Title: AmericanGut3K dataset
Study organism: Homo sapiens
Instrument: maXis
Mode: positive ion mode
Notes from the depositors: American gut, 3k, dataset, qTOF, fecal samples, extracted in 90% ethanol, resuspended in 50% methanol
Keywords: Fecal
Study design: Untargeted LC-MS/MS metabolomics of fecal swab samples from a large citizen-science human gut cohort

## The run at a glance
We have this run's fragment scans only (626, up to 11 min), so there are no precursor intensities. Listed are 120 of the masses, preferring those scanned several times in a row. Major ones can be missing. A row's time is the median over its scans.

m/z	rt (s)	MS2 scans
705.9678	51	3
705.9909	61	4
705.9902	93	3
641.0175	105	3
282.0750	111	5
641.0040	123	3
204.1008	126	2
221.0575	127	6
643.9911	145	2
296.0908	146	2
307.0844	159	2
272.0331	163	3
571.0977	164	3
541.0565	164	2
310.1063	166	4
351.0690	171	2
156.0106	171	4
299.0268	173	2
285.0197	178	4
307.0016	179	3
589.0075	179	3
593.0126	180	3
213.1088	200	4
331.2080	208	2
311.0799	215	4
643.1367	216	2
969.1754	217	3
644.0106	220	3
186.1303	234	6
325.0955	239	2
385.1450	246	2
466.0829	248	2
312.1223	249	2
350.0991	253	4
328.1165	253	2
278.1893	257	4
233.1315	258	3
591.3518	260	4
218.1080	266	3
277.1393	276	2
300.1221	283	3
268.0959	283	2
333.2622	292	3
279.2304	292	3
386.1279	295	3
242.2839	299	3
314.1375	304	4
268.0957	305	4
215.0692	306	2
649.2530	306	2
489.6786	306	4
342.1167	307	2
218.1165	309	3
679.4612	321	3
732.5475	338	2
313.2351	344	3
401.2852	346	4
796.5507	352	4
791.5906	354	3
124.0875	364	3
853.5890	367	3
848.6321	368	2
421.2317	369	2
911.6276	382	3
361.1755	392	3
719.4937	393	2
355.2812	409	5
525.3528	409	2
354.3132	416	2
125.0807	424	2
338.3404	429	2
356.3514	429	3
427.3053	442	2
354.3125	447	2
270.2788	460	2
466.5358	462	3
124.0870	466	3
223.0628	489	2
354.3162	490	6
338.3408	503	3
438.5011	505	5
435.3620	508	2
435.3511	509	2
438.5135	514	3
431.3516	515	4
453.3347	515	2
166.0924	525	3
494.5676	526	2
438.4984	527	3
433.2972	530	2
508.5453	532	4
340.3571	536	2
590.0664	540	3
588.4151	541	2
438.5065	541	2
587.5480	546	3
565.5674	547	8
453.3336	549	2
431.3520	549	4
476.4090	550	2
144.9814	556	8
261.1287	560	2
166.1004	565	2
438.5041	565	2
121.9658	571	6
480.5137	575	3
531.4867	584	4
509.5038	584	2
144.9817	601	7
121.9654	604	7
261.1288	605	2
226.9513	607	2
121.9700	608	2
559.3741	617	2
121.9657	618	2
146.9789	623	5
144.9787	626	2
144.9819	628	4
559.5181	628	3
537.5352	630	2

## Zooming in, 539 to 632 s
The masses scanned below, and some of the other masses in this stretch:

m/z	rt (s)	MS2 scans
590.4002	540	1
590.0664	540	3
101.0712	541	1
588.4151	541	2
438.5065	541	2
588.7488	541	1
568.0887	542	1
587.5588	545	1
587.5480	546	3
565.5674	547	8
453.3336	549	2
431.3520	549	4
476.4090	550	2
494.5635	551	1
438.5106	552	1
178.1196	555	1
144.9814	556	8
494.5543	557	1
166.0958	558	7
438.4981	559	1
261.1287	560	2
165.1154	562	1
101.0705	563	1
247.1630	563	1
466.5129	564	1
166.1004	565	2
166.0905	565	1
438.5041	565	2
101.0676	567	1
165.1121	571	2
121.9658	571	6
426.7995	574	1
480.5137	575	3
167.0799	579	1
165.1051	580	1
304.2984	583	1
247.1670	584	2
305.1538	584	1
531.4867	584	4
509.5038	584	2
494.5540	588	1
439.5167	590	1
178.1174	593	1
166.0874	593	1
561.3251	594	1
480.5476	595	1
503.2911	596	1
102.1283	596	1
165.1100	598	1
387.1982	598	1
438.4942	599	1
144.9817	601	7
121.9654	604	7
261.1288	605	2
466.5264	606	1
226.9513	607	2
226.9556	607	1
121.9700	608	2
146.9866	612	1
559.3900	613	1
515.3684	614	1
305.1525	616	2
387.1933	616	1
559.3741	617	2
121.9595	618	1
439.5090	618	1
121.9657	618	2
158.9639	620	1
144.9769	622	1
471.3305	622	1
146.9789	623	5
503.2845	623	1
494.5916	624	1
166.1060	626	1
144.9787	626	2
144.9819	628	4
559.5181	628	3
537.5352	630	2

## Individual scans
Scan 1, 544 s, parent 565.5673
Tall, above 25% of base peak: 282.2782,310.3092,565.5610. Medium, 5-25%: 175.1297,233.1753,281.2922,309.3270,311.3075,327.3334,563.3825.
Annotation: Candidate ion formulas, none certain: C36H73N2O2+, score 0.25.

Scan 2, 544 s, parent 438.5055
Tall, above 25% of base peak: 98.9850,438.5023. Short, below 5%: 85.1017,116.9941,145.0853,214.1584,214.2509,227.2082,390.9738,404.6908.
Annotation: Likely inorganic or metal-containing ion. A better scan would help confirm this.

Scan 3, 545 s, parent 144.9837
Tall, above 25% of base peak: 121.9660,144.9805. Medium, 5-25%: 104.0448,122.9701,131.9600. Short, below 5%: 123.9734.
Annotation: Tentative composition C5H2N2NaS+. A better scan would help confirm this. Some main peaks are unassigned, so the spectrum may be mixed.

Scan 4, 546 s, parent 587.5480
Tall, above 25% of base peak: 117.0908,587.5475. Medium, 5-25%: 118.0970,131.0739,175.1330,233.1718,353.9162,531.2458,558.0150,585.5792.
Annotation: Ion formula C36H72N2NaO2+; adduct and structure open. This ion alone may not settle the call.

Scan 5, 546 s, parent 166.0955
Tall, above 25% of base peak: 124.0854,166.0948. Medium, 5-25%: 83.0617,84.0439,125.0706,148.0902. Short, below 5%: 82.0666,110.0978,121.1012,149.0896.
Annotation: Precursor loses C2H2O to 124.0854. Fragments with one fitting formula: 84.0439 C4H6NO+.

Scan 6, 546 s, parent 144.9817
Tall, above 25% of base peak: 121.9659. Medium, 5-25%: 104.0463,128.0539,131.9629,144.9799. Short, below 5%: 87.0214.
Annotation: Likely inorganic or metal-containing ion.

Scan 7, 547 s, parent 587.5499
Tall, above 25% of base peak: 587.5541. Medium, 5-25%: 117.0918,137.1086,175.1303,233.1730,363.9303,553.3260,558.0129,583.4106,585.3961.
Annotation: Fragments with one fitting formula: 117.0918 C6H13O2+.

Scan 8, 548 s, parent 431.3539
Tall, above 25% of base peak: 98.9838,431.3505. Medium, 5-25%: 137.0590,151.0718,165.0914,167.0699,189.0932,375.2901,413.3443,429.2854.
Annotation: Tentative composition C28H47O3+. A better scan would help confirm this.

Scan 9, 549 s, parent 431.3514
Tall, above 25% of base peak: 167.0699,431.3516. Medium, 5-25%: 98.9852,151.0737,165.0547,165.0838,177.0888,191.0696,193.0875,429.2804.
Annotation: Tentative composition C28H47O3+.

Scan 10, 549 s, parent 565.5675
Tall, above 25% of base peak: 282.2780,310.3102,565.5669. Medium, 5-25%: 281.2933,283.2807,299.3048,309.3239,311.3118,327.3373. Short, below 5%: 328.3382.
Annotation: [M+H]+ of C36H72N2O2; probably N-[2-(hexadecanoylamino)ethyl]octadecanamide, CCCCCCCCCCCCCCCCCC(=O)NCCNC(=O)CCCCCCCCCCCCCCC or a near isomer.
Assigned peaks:
- 281.2933 = C18H37N2+
- 282.2780 = C18H36NO+
- 299.3048 = C18H39N2O+
- 309.3239 = C20H41N2+
- 310.3102 = C20H40NO+
- 327.3373 = C20H43N2O+
- 565.5669 = C36H73N2O2+ precursor

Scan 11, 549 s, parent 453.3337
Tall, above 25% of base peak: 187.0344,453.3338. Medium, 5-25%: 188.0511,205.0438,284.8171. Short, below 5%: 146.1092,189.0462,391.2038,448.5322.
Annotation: Tentative composition C30H45O3+. A better scan would help confirm this.

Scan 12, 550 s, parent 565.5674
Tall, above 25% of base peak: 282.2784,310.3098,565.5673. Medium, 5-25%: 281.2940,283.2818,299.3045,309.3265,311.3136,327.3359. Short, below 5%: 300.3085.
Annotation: [M+H]+ of C36H72N2O2; probably N-[2-(hexadecanoylamino)ethyl]octadecanamide, CCCCCCCCCCCCCCCCCC(=O)NCCNC(=O)CCCCCCCCCCCCCCC or a near isomer. Likely class: Fatty Acyls.
Assigned peaks:
- 281.2940 = C18H37N2+
- 282.2784 = C18H36NO+
- 299.3045 = C18H39N2O+
- 309.3265 = C20H41N2+
- 310.3098 = C20H40NO+
- 327.3359 = C20H43N2O+
- 565.5673 = C36H73N2O2+ precursor

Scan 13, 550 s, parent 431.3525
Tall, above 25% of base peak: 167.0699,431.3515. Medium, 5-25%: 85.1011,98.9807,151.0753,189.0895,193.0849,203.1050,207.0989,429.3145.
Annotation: Tentative composition C28H47O3+.
Assigned peaks:
- 85.1011 = C6H13+
- 151.0753 = C9H11O2+
- 167.0699 = C9H11O3+
- 189.0895 = C12H13O2+
- 193.0849 = C11H13O3+
- 203.1050 = C13H15O2+
- 431.3515 = C28H47O3+ precursor

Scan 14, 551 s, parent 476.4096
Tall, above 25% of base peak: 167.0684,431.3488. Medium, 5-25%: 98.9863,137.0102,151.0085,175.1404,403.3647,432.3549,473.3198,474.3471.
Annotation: Tentative composition C30H54NO3+.
Assigned peaks:
- 431.3488 = C28H47O3+ loss of C2H7N

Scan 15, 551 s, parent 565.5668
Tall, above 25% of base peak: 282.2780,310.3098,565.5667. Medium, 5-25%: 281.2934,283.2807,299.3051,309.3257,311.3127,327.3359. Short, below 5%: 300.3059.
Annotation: [M+H]+ of C36H72N2O2; probably N-[2-(hexadecanoylamino)ethyl]octadecanamide, CCCCCCCCCCCCCCCCCC(=O)NCCNC(=O)CCCCCCCCCCCCCCC or a near isomer.
Assigned peaks:
- 281.2934 = C18H37N2+
- 282.2780 = C18H36NO+
- 299.3051 = C18H39N2O+
- 309.3257 = C20H41N2+
- 310.3098 = C20H40NO+
- 327.3359 = C20H43N2O+
- 565.5667 = C36H73N2O2+ precursor

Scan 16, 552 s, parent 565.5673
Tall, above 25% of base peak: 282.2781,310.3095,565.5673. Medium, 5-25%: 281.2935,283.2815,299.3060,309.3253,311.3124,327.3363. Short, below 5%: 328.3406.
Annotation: [M+H]+ of C36H72N2O2; probably N-[2-(hexadecanoylamino)ethyl]octadecanamide, CCCCCCCCCCCCCCCCCC(=O)NCCNC(=O)CCCCCCCCCCCCCCC or a near isomer. Likely class: Fatty Acyls.
Assigned peaks:
- 281.2935 = C18H37N2+
- 282.2781 = C18H36NO+
- 299.3060 = C18H39N2O+
- 309.3253 = C20H41N2+
- 310.3095 = C20H40NO+
- 327.3363 = C20H43N2O+
- 565.5673 = C36H73N2O2+ precursor

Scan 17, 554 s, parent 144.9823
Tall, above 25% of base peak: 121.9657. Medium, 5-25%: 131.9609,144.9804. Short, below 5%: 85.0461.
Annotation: Likely inorganic or metal-containing ion.

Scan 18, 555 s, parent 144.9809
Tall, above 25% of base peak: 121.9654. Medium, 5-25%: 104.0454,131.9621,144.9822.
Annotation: Tentative composition C2H7ClO3P+. A better scan would help confirm this. Some main peaks are unassigned, so the spectrum may be mixed.

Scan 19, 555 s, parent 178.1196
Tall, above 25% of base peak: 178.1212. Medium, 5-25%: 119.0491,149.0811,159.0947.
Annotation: Tentative composition C9H17NNaO+. A better scan would help confirm this.

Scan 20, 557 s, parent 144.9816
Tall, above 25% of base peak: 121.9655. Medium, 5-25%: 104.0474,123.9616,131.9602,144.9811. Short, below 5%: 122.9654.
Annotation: Likely inorganic or metal-containing ion.

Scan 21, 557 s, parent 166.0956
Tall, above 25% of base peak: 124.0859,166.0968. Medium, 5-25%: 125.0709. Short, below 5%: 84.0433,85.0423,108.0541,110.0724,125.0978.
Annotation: Likely formula C8H11N3O ([M+H]+, ion C8H12N3O+).
Assigned peaks:
- 84.0433 = C4H6NO+ loss of C4H6N2
- 124.0859 = C6H10N3+ loss of C2H2O
- 125.0709 = C6H9N2O+ loss of C2H3N
- 166.0968 = C8H12N3O+ precursor
Structure candidates for C8H11N3O [M+H]+, most likely first:
- CC(=O)Nc1ccc(C)c(N)n1 (in silico): 0.08
- CC(=O)Nc1cc(C)cc(N)n1 (in silico): 0.04
- CC(=O)Nc1nc(N)ccc1C (in silico): 0.03
- other: 0.85

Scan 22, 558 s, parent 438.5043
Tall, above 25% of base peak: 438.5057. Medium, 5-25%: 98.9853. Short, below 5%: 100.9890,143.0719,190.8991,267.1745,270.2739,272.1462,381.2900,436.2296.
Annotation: Likely inorganic or metal-containing ion. A better scan would help confirm this.

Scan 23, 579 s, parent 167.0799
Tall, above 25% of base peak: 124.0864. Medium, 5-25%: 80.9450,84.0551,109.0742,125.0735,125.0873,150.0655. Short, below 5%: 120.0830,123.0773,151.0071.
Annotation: No annotation.

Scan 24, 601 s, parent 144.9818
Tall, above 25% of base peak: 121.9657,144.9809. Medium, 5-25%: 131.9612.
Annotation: Likely inorganic or metal-containing ion.

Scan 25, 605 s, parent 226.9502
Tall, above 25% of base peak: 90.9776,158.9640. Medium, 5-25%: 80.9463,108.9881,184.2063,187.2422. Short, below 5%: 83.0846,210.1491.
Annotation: Likely salt cluster ion. A better scan would help confirm this.

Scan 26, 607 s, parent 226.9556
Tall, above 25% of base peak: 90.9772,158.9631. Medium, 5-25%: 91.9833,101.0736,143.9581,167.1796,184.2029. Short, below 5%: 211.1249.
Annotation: Likely inorganic or metal-containing ion. A better scan would help confirm this.

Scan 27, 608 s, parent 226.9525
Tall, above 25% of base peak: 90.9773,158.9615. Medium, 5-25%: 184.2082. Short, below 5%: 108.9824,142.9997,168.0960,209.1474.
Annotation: Likely salt cluster ion.

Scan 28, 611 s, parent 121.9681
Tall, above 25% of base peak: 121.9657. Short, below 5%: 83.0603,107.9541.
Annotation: Likely inorganic or metal-containing ion. A better scan would help confirm this.

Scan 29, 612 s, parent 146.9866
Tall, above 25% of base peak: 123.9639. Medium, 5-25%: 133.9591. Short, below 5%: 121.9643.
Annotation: Likely inorganic or metal-containing ion.

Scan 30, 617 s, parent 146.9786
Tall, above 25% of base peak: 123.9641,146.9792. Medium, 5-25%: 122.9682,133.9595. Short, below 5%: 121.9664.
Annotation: Likely inorganic or metal-containing ion.

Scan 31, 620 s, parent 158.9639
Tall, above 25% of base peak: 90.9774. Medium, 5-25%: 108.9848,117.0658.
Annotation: Likely salt cluster ion. A better scan would help confirm this.

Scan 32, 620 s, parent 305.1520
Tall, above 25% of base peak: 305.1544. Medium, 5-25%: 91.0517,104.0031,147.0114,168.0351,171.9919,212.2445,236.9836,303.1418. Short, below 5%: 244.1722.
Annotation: Tentative composition C16H22ClN4+. A better scan would help confirm this.

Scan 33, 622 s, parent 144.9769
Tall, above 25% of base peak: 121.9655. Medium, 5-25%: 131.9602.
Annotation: Likely inorganic or metal-containing ion.

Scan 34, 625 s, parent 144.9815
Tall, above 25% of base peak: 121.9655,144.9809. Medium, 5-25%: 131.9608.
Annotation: Likely inorganic or metal-containing ion.

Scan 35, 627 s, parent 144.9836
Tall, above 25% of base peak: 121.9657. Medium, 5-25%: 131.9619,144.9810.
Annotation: Tentative composition C5H2N2NaS+. A better scan would help confirm this. Some main peaks are unassigned, so the spectrum may be mixed.

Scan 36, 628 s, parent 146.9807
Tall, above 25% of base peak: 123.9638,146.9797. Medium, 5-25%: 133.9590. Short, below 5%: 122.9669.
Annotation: Likely inorganic or metal-containing ion.

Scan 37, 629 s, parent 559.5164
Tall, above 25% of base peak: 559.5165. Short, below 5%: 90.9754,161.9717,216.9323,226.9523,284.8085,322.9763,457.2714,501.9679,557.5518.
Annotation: Tentative composition C34H68N2NaO2+. This ion alone may not settle the call.

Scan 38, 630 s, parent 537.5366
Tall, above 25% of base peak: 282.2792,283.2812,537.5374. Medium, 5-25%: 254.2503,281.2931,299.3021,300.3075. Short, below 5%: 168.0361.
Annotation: Likely formula C34H68N2O2 ([M+H]+, ion C34H69N2O2+). A better scan would help confirm this.
Assigned peaks:
- 281.2931 = C18H37N2+
- 282.2792 = C18H36NO+
- 537.5374 = C34H69N2O2+ precursor
Structure candidates for C34H68N2O2 [M+H]+, most likely first:
- N-[2-(hexadecanoylamino)ethyl]hexadecanamide, CCCCCCCCCCCCCCCC(=O)NCCNC(=O)CCCCCCCCCCCCCCC: 0.45
- other: 0.55

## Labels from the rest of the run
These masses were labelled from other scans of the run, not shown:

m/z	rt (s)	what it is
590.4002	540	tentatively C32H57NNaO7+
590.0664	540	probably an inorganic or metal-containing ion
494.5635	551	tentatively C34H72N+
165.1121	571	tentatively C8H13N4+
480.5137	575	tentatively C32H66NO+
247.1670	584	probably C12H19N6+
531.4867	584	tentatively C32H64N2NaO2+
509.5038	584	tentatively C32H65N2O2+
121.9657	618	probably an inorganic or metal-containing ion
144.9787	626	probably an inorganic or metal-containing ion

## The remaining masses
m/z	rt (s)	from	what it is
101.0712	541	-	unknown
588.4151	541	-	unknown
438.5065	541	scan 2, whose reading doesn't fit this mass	unknown
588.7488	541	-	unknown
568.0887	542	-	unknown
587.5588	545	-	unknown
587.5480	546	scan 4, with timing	probably [M+Na]+ of the molecule that gives 565.5674 (likely N-[2-(hexadecanoylamino)ethyl]octadecanamide or an isomer), usually a lab contaminant
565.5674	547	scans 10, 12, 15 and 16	likely N-[2-(hexadecanoylamino)ethyl]octadecanamide or an isomer, C36H72N2O2 [M+H]+, usually a lab contaminant
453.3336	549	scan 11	tentatively C30H45O3+
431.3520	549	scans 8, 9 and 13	tentatively C28H47O3+
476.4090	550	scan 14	tentatively C30H54NO3+
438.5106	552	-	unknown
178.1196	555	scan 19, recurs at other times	tentatively C9H17NNaO+ (perhaps background, or a peak's tail)
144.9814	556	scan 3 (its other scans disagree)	tentatively C5H2N2NaS+ (the spectrum may be mixed)
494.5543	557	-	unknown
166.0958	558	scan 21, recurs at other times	probably C8H11N3O [M+H]+ (perhaps background, or a peak's tail)
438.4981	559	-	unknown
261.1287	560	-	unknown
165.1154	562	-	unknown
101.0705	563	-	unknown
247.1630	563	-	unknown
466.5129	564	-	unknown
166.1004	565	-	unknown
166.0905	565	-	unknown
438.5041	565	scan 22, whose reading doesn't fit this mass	unknown
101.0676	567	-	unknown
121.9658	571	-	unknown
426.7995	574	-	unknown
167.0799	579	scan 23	unknown
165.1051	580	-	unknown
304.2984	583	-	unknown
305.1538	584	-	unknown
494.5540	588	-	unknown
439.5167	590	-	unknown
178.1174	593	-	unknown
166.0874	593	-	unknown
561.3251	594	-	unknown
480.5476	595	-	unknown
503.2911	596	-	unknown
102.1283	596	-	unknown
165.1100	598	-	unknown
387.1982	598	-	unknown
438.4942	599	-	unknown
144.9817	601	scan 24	probably an inorganic or metal-containing ion
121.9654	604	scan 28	probably an inorganic or metal-containing ion
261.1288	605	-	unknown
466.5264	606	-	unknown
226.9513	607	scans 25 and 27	probably a salt cluster ion
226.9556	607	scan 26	probably an inorganic or metal-containing ion
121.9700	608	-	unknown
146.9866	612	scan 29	probably an inorganic or metal-containing ion
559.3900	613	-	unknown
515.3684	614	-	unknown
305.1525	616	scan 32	tentatively C16H22ClN4+
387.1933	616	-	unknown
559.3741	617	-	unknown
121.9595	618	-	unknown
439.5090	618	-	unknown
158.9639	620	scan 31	probably a salt cluster ion
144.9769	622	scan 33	probably an inorganic or metal-containing ion
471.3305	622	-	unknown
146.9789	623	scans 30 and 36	probably an inorganic or metal-containing ion
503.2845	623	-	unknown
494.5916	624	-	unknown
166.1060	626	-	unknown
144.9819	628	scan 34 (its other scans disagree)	probably an inorganic or metal-containing ion
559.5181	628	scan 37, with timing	probably [M+Na]+ of the molecule that gives 537.5352 (C34H68N2O2)
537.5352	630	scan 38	probably C34H68N2O2 [M+H]+

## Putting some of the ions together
- At 547 s, 2 masses probably come from one molecule, likely N-[2-(hexadecanoylamino)ethyl]octadecanamide or an isomer (C36H72N2O2), usually a lab contaminant: 565.5674 [M+H]+ and 587.5480 [M+Na]+.
- At 630 s, 2 masses probably come from one molecule, C34H68N2O2: 537.5352 [M+H]+ and 559.5181 [M+Na]+.